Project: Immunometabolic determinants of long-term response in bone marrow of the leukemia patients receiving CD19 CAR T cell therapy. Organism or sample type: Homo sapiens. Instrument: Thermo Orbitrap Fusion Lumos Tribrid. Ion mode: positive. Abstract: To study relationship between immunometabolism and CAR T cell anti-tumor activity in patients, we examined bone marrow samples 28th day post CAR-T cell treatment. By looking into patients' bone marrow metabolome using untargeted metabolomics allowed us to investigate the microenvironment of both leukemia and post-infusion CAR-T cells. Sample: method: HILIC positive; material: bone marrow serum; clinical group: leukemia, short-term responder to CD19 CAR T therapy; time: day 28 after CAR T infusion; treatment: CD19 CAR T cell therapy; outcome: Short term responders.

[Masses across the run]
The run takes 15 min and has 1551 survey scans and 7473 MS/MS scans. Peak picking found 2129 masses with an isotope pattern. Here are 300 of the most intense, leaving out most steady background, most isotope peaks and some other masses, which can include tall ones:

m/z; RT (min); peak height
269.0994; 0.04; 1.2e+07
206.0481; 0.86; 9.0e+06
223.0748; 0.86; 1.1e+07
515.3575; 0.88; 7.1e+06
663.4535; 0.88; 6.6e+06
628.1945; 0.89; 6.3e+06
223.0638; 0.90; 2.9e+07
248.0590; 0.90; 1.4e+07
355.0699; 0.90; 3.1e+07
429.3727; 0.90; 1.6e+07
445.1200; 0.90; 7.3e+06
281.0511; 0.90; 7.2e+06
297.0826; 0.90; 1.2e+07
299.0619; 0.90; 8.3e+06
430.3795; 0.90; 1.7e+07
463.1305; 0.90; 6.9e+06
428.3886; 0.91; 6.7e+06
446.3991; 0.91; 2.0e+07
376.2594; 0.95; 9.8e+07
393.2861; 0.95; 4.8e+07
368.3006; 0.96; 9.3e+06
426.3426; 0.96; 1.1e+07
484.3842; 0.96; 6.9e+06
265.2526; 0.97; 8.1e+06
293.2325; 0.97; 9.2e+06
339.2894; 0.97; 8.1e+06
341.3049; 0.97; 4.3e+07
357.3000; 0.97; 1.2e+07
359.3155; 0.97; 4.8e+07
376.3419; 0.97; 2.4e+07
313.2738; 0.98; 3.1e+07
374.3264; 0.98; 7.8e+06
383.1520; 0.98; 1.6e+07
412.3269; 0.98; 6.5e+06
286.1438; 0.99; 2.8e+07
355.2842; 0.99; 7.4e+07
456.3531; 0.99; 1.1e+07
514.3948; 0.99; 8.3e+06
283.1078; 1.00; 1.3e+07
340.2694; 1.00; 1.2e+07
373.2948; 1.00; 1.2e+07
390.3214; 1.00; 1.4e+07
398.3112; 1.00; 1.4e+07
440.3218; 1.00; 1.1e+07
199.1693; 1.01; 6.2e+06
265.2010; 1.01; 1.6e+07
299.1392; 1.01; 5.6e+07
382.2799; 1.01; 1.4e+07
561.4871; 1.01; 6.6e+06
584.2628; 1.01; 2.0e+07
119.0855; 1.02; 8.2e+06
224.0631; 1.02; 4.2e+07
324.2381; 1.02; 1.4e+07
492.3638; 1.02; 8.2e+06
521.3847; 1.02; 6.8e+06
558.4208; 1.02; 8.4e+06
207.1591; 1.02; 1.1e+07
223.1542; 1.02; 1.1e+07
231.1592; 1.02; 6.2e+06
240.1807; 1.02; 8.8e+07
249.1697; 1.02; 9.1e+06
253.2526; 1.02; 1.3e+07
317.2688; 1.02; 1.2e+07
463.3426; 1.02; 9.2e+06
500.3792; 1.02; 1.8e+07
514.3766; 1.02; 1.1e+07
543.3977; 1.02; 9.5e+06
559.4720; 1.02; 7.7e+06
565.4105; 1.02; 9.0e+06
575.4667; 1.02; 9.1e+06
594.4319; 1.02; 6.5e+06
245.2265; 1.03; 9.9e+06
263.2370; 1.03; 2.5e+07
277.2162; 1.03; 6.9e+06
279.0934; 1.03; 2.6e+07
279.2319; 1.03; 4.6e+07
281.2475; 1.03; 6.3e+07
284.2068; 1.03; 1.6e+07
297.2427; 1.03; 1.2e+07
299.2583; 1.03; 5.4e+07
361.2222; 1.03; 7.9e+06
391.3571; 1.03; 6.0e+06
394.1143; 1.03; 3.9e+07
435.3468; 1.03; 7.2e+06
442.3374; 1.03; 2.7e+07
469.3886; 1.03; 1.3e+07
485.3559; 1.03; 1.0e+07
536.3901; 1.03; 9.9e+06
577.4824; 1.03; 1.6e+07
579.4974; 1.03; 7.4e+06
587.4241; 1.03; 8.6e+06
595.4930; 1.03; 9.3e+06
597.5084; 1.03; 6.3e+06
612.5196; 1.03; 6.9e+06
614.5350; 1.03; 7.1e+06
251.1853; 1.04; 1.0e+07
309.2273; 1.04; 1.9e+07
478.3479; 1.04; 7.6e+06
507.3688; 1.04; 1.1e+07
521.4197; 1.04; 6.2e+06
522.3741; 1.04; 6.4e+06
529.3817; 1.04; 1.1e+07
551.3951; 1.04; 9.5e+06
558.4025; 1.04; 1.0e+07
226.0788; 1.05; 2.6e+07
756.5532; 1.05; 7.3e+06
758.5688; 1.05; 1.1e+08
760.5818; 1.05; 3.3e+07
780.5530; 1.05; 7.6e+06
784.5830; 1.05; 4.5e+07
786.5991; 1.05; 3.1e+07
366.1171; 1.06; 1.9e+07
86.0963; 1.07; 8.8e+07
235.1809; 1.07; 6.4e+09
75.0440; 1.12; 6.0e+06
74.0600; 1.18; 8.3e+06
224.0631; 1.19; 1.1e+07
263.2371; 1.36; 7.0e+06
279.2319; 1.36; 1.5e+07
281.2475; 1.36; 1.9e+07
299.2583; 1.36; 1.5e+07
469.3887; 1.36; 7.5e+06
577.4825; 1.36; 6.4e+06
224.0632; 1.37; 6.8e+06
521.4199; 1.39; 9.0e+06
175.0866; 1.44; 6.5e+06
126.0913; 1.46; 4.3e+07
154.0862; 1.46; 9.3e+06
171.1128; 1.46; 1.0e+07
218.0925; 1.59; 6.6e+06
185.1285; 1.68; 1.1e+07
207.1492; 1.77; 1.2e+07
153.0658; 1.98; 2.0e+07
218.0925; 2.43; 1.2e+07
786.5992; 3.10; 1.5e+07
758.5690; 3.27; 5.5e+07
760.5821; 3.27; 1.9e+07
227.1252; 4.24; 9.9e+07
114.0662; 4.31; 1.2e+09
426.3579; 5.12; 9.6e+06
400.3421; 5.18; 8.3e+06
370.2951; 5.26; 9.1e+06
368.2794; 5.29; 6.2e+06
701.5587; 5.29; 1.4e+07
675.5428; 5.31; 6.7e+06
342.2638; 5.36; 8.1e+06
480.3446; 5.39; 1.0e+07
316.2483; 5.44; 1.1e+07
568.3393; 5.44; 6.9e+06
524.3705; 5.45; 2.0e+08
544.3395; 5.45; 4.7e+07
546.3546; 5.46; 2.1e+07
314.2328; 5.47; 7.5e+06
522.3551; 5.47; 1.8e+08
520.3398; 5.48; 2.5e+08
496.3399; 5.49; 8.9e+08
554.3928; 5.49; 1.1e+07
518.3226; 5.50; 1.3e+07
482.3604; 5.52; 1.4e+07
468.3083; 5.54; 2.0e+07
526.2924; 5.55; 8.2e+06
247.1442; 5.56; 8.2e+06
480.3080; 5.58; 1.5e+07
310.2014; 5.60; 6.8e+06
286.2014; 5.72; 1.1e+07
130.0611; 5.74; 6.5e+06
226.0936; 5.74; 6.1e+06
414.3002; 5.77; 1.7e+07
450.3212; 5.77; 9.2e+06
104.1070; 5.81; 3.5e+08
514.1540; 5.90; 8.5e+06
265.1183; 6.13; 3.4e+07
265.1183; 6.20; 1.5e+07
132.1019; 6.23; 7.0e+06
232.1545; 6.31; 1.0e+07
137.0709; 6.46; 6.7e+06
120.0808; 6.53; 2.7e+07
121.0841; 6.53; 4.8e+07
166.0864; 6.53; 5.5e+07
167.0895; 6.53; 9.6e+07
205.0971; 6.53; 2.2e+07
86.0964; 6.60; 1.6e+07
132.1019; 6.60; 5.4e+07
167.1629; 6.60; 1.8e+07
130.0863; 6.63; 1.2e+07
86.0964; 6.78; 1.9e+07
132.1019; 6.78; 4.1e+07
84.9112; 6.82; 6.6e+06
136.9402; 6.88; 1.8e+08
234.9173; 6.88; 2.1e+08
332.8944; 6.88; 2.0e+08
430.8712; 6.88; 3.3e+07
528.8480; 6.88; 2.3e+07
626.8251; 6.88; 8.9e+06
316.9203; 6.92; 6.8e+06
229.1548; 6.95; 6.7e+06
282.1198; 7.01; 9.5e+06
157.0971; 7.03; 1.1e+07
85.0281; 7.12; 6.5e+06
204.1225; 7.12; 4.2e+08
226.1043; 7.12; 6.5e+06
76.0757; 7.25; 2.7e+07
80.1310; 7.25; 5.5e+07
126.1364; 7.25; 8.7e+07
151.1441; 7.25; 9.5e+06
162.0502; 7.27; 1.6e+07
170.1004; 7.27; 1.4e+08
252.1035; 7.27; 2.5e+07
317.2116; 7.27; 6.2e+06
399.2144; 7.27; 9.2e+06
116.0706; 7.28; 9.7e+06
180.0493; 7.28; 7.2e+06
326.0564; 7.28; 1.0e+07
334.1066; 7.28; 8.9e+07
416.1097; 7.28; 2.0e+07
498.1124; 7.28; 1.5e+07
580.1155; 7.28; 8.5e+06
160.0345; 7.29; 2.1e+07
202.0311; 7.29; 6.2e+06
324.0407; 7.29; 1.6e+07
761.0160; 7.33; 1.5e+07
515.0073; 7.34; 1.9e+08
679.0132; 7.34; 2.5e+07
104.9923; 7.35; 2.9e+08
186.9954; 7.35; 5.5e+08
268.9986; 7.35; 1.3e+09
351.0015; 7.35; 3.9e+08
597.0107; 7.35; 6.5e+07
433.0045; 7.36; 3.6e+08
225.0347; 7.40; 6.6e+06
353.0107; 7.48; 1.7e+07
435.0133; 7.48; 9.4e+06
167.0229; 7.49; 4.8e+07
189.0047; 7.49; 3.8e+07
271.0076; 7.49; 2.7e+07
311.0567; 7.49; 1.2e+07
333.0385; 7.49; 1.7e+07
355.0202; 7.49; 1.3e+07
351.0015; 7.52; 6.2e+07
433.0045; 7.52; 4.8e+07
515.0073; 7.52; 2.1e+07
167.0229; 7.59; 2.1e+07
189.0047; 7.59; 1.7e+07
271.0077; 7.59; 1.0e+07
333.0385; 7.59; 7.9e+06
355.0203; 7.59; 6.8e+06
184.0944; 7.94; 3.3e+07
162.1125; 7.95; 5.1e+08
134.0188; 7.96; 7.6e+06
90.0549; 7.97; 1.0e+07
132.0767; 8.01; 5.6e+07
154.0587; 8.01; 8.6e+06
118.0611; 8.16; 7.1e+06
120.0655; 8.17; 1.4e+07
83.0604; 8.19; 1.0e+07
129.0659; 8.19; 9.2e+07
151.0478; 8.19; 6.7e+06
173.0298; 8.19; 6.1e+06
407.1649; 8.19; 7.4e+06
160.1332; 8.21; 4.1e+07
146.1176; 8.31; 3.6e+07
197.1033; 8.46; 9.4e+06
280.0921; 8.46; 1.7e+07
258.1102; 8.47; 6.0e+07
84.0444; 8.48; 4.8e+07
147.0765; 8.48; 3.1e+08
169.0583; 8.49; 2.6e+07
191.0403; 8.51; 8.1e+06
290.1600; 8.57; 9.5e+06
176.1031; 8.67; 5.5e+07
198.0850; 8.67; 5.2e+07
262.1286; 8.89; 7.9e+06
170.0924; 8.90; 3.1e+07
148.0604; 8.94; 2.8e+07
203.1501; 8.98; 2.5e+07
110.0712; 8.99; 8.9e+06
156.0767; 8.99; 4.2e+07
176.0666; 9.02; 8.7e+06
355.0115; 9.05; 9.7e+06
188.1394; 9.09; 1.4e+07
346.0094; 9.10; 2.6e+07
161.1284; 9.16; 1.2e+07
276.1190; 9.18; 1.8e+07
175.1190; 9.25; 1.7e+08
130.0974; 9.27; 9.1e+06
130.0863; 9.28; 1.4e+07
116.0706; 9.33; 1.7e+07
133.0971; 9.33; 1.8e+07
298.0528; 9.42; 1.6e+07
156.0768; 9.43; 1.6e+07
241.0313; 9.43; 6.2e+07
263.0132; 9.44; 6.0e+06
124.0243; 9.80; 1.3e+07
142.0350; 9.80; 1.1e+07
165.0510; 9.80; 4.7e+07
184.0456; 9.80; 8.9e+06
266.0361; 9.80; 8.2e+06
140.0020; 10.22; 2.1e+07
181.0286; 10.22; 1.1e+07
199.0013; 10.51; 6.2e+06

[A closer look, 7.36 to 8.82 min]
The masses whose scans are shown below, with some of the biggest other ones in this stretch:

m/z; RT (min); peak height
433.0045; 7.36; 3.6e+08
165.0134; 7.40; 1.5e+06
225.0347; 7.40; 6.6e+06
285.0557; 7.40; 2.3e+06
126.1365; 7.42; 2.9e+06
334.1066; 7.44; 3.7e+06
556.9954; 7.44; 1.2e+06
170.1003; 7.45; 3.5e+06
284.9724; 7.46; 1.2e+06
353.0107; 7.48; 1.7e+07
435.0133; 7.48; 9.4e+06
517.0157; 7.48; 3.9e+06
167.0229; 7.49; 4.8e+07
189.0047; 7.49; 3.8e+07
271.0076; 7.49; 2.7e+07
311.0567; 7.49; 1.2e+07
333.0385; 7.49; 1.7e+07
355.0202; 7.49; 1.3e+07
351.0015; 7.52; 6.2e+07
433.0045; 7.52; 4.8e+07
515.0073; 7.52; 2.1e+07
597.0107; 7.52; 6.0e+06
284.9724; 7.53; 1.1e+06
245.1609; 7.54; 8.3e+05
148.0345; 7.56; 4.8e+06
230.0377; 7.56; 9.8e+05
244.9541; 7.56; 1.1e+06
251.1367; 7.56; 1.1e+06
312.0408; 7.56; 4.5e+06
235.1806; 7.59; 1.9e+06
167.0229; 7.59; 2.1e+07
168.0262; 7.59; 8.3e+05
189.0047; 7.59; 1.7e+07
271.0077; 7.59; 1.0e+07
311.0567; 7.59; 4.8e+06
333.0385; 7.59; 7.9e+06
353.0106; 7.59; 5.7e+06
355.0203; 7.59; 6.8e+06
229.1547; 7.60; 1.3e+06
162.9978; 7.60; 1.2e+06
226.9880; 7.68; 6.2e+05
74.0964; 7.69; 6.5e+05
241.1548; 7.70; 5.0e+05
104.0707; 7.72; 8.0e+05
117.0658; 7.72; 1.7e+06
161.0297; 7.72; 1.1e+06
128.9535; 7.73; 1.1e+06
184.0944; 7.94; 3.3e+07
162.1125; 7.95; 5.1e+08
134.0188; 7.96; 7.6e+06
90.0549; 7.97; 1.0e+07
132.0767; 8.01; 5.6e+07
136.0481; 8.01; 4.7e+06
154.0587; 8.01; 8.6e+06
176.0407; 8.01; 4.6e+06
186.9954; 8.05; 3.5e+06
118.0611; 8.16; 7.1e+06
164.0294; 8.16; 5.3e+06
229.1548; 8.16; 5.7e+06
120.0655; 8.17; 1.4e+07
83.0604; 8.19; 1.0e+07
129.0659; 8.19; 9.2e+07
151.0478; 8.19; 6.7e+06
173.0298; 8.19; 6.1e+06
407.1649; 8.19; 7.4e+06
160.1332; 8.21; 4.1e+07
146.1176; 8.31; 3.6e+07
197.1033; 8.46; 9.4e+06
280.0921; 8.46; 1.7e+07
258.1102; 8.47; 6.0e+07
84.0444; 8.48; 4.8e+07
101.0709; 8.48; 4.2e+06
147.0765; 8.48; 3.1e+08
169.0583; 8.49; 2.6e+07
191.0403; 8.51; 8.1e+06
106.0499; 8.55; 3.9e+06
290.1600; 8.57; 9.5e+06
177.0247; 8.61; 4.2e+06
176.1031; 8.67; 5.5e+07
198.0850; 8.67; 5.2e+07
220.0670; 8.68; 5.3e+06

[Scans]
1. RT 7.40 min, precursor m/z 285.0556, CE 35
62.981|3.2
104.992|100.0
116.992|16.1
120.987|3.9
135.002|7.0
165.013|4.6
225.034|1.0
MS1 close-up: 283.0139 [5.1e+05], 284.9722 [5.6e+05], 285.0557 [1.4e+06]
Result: Candidate ion formulas, none certain: C9H18O6PS+ 0.21. Neutral losses: C6H12O6 to 104.992.

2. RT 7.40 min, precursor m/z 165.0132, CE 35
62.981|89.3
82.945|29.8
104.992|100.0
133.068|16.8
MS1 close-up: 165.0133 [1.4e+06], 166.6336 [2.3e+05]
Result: Reads as salt cluster ion (C4H7O4Na2+).

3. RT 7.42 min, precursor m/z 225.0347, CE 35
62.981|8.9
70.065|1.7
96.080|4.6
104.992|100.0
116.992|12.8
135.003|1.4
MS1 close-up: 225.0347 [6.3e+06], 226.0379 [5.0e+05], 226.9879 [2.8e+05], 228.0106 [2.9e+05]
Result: Candidate ion formulas, none certain: C7H14O4PS+ 0.21.

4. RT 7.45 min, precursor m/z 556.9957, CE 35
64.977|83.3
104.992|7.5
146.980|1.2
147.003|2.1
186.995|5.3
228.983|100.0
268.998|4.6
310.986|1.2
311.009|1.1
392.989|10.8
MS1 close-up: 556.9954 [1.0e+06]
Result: Reads as inorganic or metal-containing ion.

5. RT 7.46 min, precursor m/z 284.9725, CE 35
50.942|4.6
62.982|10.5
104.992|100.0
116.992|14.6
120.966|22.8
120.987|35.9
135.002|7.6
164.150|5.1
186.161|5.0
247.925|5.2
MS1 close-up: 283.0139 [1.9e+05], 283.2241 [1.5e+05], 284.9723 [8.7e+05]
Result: Reads as salt cluster ion (C4H9O8PNa3+).

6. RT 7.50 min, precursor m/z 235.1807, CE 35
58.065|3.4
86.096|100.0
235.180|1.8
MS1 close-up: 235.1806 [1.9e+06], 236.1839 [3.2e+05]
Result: C14H23N2O+; most likely C14H22N2O as [M+H]+. No structure assigned.
Assigned peaks: 86.096 C5H12N+ | 235.180 precursor

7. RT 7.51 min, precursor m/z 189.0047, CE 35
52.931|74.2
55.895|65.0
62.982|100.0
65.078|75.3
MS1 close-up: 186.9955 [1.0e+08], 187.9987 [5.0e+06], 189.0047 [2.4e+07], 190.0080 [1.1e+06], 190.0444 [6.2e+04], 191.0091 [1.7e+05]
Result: Reads as inorganic or metal-containing ion.

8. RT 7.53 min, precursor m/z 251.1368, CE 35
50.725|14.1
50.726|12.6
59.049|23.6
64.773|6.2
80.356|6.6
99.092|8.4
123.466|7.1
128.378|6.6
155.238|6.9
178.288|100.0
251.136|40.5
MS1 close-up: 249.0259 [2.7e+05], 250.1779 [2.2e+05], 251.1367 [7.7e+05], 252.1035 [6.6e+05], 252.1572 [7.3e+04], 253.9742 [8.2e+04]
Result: The ion is C11H20N2NaO3+. This ion alone may not settle the call. Much of the strong signal is not assigned to this ion.

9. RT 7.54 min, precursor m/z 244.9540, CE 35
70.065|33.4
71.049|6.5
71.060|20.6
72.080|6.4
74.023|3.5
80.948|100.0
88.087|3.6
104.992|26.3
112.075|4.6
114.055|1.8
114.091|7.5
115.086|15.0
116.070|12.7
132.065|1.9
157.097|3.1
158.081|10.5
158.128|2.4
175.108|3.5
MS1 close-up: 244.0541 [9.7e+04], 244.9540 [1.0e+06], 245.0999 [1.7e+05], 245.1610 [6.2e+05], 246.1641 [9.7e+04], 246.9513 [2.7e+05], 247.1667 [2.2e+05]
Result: Reads as salt cluster ion (C4H6O4ClNa4+).

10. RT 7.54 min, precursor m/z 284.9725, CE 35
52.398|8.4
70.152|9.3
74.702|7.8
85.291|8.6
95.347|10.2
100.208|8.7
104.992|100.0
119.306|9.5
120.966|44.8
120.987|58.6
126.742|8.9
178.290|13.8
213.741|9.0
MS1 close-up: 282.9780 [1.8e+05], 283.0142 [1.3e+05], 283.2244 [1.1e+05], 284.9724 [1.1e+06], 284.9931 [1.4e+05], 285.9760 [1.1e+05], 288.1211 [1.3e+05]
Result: Reads as salt cluster ion (C4H9O8PNa3+).

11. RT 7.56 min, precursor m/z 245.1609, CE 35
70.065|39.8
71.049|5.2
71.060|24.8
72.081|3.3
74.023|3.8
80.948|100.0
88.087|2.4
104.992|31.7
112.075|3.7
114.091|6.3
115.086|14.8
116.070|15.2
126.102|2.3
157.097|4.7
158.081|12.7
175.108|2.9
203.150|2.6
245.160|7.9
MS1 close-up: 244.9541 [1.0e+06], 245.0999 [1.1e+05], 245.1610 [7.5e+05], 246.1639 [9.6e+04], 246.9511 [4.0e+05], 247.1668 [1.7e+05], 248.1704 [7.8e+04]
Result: Tentative composition C10H21N4O3+. Much of the strong signal is not assigned to this ion. The spectrum may be mixed.

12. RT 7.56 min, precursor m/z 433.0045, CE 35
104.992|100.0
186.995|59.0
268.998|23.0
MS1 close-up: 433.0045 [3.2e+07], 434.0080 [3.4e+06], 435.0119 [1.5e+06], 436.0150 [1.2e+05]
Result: Reads as salt cluster ion (C10H15O10Na6+).

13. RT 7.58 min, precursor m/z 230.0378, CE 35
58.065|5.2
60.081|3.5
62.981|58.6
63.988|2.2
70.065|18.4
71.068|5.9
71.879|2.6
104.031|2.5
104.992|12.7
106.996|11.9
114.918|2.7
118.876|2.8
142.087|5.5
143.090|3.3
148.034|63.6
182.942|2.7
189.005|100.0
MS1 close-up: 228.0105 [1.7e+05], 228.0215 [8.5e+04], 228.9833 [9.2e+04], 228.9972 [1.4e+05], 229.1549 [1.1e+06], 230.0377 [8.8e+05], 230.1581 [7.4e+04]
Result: Unknown.

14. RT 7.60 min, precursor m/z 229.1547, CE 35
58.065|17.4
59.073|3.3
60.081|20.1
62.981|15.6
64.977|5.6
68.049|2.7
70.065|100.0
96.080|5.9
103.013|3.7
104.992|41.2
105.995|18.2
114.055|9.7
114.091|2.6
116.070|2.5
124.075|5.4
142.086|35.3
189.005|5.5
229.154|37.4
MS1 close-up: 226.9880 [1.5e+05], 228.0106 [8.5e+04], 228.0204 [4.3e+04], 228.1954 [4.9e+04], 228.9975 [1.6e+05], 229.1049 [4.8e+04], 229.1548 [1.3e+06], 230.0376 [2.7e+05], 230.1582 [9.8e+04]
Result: The ion is C11H21N2O3+. Likely class: Carboxylic acids and derivatives.
Assigned peaks: 58.065 C3H8N+ | 60.081 C3H10N+ | 70.065 C4H8N+ | 96.080 C6H10N+ | 114.055 C5H8NO2+ | 124.075 C7H10NO+ | 142.086 C7H12NO2+ loss of C4H9NO | 229.154 precursor

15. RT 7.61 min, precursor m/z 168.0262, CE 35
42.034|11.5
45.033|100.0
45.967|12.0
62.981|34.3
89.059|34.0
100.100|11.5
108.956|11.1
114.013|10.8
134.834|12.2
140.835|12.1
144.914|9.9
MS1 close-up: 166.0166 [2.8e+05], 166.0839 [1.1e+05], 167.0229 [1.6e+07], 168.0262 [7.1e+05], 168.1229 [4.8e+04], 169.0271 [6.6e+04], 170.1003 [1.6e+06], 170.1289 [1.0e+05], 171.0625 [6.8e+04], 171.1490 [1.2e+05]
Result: Fragments with one fitting formula: 45.033 C2H5O+, 42.034 C2H4N+.

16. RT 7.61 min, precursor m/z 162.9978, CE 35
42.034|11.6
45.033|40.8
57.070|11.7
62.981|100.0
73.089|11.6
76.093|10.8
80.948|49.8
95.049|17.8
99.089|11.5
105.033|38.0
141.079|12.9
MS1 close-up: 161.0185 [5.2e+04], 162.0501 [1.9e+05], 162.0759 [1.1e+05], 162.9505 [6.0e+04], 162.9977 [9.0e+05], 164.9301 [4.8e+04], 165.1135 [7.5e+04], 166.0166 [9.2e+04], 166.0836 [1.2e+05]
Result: Reads as inorganic or metal-containing ion. This scan alone may not settle the call.

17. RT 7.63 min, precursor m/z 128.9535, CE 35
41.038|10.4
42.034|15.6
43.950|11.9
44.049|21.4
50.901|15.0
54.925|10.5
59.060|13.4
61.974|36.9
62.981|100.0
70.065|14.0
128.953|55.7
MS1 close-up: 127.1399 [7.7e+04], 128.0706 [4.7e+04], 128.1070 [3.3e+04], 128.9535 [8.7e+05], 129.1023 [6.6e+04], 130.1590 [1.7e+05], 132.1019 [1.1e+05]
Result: Not annotated.

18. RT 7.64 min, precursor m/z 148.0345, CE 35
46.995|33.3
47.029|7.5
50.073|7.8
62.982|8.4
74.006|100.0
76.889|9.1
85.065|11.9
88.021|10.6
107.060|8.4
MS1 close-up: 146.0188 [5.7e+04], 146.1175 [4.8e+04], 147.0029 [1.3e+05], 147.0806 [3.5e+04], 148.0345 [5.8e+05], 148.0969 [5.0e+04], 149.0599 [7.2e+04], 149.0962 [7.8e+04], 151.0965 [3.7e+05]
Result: Not annotated.

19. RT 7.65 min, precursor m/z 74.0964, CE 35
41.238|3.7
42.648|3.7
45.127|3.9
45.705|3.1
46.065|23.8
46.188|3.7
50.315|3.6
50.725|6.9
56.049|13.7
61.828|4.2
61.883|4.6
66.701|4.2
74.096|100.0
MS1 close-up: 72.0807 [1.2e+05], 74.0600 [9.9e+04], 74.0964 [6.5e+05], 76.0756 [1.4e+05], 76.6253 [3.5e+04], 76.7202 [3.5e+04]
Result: The ion is C4H12N+.

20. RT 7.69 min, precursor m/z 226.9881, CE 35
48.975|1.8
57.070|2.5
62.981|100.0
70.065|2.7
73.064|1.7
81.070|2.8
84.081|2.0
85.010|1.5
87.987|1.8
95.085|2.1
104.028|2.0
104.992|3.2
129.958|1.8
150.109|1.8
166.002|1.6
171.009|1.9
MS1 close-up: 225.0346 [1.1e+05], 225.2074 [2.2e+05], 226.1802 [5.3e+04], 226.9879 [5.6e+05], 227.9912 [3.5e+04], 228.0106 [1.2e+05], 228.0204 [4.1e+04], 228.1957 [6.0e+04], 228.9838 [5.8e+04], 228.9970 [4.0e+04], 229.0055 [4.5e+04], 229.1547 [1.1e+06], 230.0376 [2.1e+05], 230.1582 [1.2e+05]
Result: Reads as inorganic or metal-containing ion.

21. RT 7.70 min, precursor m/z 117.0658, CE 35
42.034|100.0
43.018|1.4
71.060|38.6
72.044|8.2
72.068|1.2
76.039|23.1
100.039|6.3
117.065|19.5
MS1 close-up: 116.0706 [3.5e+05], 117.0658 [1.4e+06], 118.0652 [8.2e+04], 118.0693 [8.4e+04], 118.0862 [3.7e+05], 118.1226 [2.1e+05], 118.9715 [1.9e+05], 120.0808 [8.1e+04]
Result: C4H9N2O2+; most likely C4H8N2O2 as [M+H]+. No structure assigned. Likely class: Carboxylic acids and derivatives.
Ranked candidates for C4H8N2O2 [M+H]+: 2-(1-aminoethylideneamino)acetic acid, CC(N)=NCC(=O)O: 47% | none of these: 53%
Assigned peaks: 42.034 C2H4N+ loss of C2H5NO2 | 71.060 C3H7N2+ loss of CH2O2 | 72.044 C3H6NO+ loss of CH3NO | 76.039 C2H6NO2+ loss of C2H3N | 100.039 C4H6NO2+ loss of NH3 | 117.065 precursor

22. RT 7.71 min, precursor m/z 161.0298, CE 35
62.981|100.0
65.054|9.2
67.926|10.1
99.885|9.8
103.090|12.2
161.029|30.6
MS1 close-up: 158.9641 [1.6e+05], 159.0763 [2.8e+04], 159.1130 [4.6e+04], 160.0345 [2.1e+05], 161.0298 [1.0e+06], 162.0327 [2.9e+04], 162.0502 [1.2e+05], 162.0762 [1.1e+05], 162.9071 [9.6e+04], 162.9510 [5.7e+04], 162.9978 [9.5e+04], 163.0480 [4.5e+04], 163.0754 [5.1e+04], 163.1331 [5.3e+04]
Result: Comes out with scan 21, and the two masses fit one molecule, C4H8N2O2, as [M+H]+ there and [M+2Na-H]+ here. From this scan alone: Reads as inorganic or metal-containing ion.

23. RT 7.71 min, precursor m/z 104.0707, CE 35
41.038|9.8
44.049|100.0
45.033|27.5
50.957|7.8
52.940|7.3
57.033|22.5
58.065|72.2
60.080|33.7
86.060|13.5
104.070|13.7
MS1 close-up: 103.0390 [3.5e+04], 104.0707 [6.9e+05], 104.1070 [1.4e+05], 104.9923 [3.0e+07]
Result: Likely 3-aminoisobutanoic acid, CC(CN)C(=O)O (C4H9NO2, [M+H]+). Likely class: Carboxylic acids and derivatives.
Ranked candidates for C4H9NO2 [M+H]+: 3-aminoisobutanoic acid, CC(CN)C(=O)O: 81% | none of these: 19%
Assigned peaks: 41.038 C3H5+ loss of CH5NO2 | 44.049 C2H6N+ loss of C2H4O2 | 45.033 C2H5O+ loss of C2H5NO | 57.033 C3H5O+ loss of CH5NO | 58.065 C3H8N+ loss of CH2O2 | 60.080 C3H10N+ loss of CO2 | 86.060 C4H8NO+ loss of H2O | 104.070 precursor

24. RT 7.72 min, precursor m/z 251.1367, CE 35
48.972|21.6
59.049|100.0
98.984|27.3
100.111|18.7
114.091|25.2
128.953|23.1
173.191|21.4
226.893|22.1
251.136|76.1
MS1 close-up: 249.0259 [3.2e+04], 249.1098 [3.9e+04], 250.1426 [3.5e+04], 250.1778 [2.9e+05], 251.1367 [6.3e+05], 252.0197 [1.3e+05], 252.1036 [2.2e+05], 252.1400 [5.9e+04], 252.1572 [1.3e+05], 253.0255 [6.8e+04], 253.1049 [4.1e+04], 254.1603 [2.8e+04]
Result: The ion is C11H20N2NaO3+. This ion alone may not settle the call.
Assigned peaks: 59.049 C3H7O+ | 100.111 C6H14N+ | 114.091 C6H12NO+ | 251.136 precursor

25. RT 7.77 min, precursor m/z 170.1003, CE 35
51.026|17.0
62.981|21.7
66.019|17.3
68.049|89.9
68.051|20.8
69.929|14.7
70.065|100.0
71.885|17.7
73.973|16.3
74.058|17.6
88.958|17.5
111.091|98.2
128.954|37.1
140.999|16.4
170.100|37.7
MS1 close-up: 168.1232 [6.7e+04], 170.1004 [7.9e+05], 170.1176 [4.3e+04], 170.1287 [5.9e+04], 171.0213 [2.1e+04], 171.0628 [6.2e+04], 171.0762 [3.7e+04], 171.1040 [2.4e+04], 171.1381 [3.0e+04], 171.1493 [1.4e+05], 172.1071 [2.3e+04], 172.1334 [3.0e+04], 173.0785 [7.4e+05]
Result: Fragments with one fitting formula: 70.065 C4H8N+, 68.049 C4H6N+. Often a marker: 70.065 (proline immonium); isomers are possible.

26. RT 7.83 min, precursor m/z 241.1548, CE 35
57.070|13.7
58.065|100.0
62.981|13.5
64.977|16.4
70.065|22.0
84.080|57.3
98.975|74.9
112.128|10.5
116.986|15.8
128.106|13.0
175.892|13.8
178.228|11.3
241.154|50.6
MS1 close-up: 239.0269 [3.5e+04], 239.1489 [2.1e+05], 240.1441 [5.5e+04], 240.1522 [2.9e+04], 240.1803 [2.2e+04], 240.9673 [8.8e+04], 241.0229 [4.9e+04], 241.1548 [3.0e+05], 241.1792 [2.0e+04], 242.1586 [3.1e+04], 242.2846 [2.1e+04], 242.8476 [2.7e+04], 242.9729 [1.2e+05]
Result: Tentative composition C12H21N2O3+.
Ranked candidates for C12H21N2O3 [M]+: N,N-dimethyl-prolyl-proline, C[N+]1(C)CCCC1C(=O)N1CCCC1C(=O)O: 17% | none of these: 83%
Assigned peaks: 57.070 C4H9+ | 58.065 C3H8N+ | 70.065 C4H8N+ | 84.080 C5H10N+ | 128.106 C7H14NO+ | 241.154 precursor

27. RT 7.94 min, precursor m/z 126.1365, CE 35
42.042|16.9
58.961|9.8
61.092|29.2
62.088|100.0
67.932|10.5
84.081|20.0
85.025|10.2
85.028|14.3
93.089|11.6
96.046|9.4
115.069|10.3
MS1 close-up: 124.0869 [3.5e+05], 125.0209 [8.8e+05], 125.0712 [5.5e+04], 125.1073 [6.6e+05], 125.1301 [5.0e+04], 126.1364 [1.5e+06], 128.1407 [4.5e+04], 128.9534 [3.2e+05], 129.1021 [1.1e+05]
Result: No confident match or formula.

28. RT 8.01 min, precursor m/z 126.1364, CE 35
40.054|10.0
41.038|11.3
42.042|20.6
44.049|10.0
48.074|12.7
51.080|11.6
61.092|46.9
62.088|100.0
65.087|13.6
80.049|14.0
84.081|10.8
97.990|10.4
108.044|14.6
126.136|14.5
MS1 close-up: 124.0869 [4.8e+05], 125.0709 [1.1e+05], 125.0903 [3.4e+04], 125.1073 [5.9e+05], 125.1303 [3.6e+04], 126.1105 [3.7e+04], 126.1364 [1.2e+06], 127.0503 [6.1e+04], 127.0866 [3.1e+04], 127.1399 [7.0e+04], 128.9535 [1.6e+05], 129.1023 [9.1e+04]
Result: No annotation.

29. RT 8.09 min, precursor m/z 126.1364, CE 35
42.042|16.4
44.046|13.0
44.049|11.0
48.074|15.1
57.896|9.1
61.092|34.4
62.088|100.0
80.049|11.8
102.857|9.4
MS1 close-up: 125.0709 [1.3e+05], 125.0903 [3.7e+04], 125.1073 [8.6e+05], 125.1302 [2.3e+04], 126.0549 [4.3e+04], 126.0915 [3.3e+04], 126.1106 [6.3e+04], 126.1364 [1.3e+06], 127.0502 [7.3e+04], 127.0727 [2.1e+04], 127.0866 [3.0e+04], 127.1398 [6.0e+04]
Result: No confident match or formula.

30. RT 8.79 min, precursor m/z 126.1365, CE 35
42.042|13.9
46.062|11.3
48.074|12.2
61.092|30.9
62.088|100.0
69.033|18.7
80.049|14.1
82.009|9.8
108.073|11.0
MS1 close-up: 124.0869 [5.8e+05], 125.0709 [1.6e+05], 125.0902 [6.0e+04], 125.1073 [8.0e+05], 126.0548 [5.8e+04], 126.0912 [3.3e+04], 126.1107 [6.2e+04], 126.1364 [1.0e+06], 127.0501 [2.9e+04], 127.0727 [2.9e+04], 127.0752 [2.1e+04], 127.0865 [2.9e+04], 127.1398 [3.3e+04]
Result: Unknown.

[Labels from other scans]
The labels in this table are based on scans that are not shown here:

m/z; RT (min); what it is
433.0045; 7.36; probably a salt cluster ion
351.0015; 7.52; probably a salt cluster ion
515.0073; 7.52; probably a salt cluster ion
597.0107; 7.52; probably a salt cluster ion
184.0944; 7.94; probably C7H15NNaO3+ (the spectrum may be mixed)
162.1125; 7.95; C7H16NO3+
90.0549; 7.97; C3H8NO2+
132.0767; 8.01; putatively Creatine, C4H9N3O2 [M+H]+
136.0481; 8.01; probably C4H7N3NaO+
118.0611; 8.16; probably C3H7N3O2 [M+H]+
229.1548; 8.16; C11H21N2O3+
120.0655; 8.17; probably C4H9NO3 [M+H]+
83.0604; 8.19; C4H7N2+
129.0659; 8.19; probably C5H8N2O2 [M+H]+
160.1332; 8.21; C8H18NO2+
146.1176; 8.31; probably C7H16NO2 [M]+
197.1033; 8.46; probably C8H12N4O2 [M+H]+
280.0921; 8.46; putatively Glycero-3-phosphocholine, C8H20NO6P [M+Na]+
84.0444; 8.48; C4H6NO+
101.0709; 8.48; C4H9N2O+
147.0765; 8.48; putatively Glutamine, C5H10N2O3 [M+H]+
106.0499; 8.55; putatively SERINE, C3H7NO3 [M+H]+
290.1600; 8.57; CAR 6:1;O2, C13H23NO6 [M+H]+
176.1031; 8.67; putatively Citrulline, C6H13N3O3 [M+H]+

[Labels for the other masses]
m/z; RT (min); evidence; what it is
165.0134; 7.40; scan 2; probably a salt cluster ion
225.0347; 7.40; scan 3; unknown
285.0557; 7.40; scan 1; unknown
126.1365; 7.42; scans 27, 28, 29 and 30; unknown
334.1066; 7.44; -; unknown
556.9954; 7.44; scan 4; probably an inorganic or metal-containing ion
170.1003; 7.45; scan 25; unknown
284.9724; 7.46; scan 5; probably a salt cluster ion
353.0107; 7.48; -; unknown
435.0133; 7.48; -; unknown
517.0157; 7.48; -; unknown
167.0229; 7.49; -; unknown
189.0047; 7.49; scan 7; probably an inorganic or metal-containing ion
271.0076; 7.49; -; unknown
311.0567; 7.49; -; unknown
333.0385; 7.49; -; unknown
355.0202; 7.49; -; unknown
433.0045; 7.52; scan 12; probably a salt cluster ion
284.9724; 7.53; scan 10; probably a salt cluster ion
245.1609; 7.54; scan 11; tentatively C10H21N4O3+ (the spectrum may be mixed)
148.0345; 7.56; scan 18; unknown
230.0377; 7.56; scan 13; unknown
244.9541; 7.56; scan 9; probably a salt cluster ion
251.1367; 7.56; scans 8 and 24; probably C11H20N2NaO3+ (the spectrum may be mixed)
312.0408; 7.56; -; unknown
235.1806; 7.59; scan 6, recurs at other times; probably C14H22N2O [M+H]+ (perhaps background, or a peak's tail)
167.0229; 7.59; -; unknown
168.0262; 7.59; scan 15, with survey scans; probably an isotope peak of 167.0229
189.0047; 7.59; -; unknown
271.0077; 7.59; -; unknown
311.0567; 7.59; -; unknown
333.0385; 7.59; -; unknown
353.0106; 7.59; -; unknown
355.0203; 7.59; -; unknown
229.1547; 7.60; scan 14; C11H21N2O3+
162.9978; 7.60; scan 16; probably an inorganic or metal-containing ion
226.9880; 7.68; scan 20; probably an inorganic or metal-containing ion
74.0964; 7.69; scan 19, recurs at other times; probably C4H12N+ (perhaps background, or a peak's tail)
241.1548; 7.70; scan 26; tentatively C12H21N2O3+
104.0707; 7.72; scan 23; likely 3-aminoisobutanoic acid, C4H9NO2 [M+H]+
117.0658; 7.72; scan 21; probably C4H8N2O2 [M+H]+
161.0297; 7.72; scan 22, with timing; probably [M+2Na-H]+ of the molecule that gives 117.0658 (C4H8N2O2)
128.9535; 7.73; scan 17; unknown
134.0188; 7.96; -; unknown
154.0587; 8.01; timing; probably [M+Na]+ of the molecule that gives 132.0767 (putatively Creatine)
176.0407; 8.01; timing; probably [M+2Na-H]+ of the molecule that gives 132.0767 (putatively Creatine)
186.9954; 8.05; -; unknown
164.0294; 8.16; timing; probably [M+2Na-H]+ of the molecule that gives 120.0655 (C4H9NO3)
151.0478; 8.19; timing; probably [M+Na]+ of the molecule that gives 129.0659 (C5H8N2O2)
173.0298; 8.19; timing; probably [M+2Na-H]+ of the molecule that gives 129.0659 (C5H8N2O2)
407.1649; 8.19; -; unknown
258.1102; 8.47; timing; probably [M+H]+ of the molecule that gives 280.0921 (putatively Glycero-3-phosphocholine)
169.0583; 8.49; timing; probably [M+Na]+ of the molecule that gives 147.0765 (putatively Glutamine)
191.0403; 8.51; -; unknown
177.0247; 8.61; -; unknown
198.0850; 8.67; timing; probably [M+Na]+ of the molecule that gives 176.1031 (putatively Citrulline)
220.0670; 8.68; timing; probably [M+2Na-H]+ of the molecule that gives 176.1031 (putatively Citrulline)

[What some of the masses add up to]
- At 7.72 min, 2 masses probably come from one molecule, C4H8N2O2: 117.0658 [M+H]+ and 161.0297 [M+2Na-H]+.
- At 8.01 min, 3 masses probably come from one molecule, putatively Creatine (C4H9N3O2): 132.0767 [M+H]+, 154.0587 [M+Na]+ and 176.0407 [M+2Na-H]+.
- At 8.17 min, 2 masses probably come from one molecule, C4H9NO3: 120.0655 [M+H]+ and 164.0294 [M+2Na-H]+.
- At 8.19 min, 3 masses probably come from one molecule, C5H8N2O2: 129.0659 [M+H]+, 151.0478 [M+Na]+ and 173.0298 [M+2Na-H]+.
- At 8.46 min, 2 masses probably come from one molecule, putatively Glycero-3-phosphocholine (C8H20NO6P): 280.0921 [M+Na]+ and 258.1102 [M+H]+.
- At 8.48 min, 2 masses probably come from one molecule, putatively Glutamine (C5H10N2O3): 147.0765 [M+H]+ and 169.0583 [M+Na]+.
- At 8.67 min, 3 masses probably come from one molecule, putatively Citrulline (C6H13N3O3): 176.1031 [M+H]+, 198.0850 [M+Na]+ and 220.0670 [M+2Na-H]+.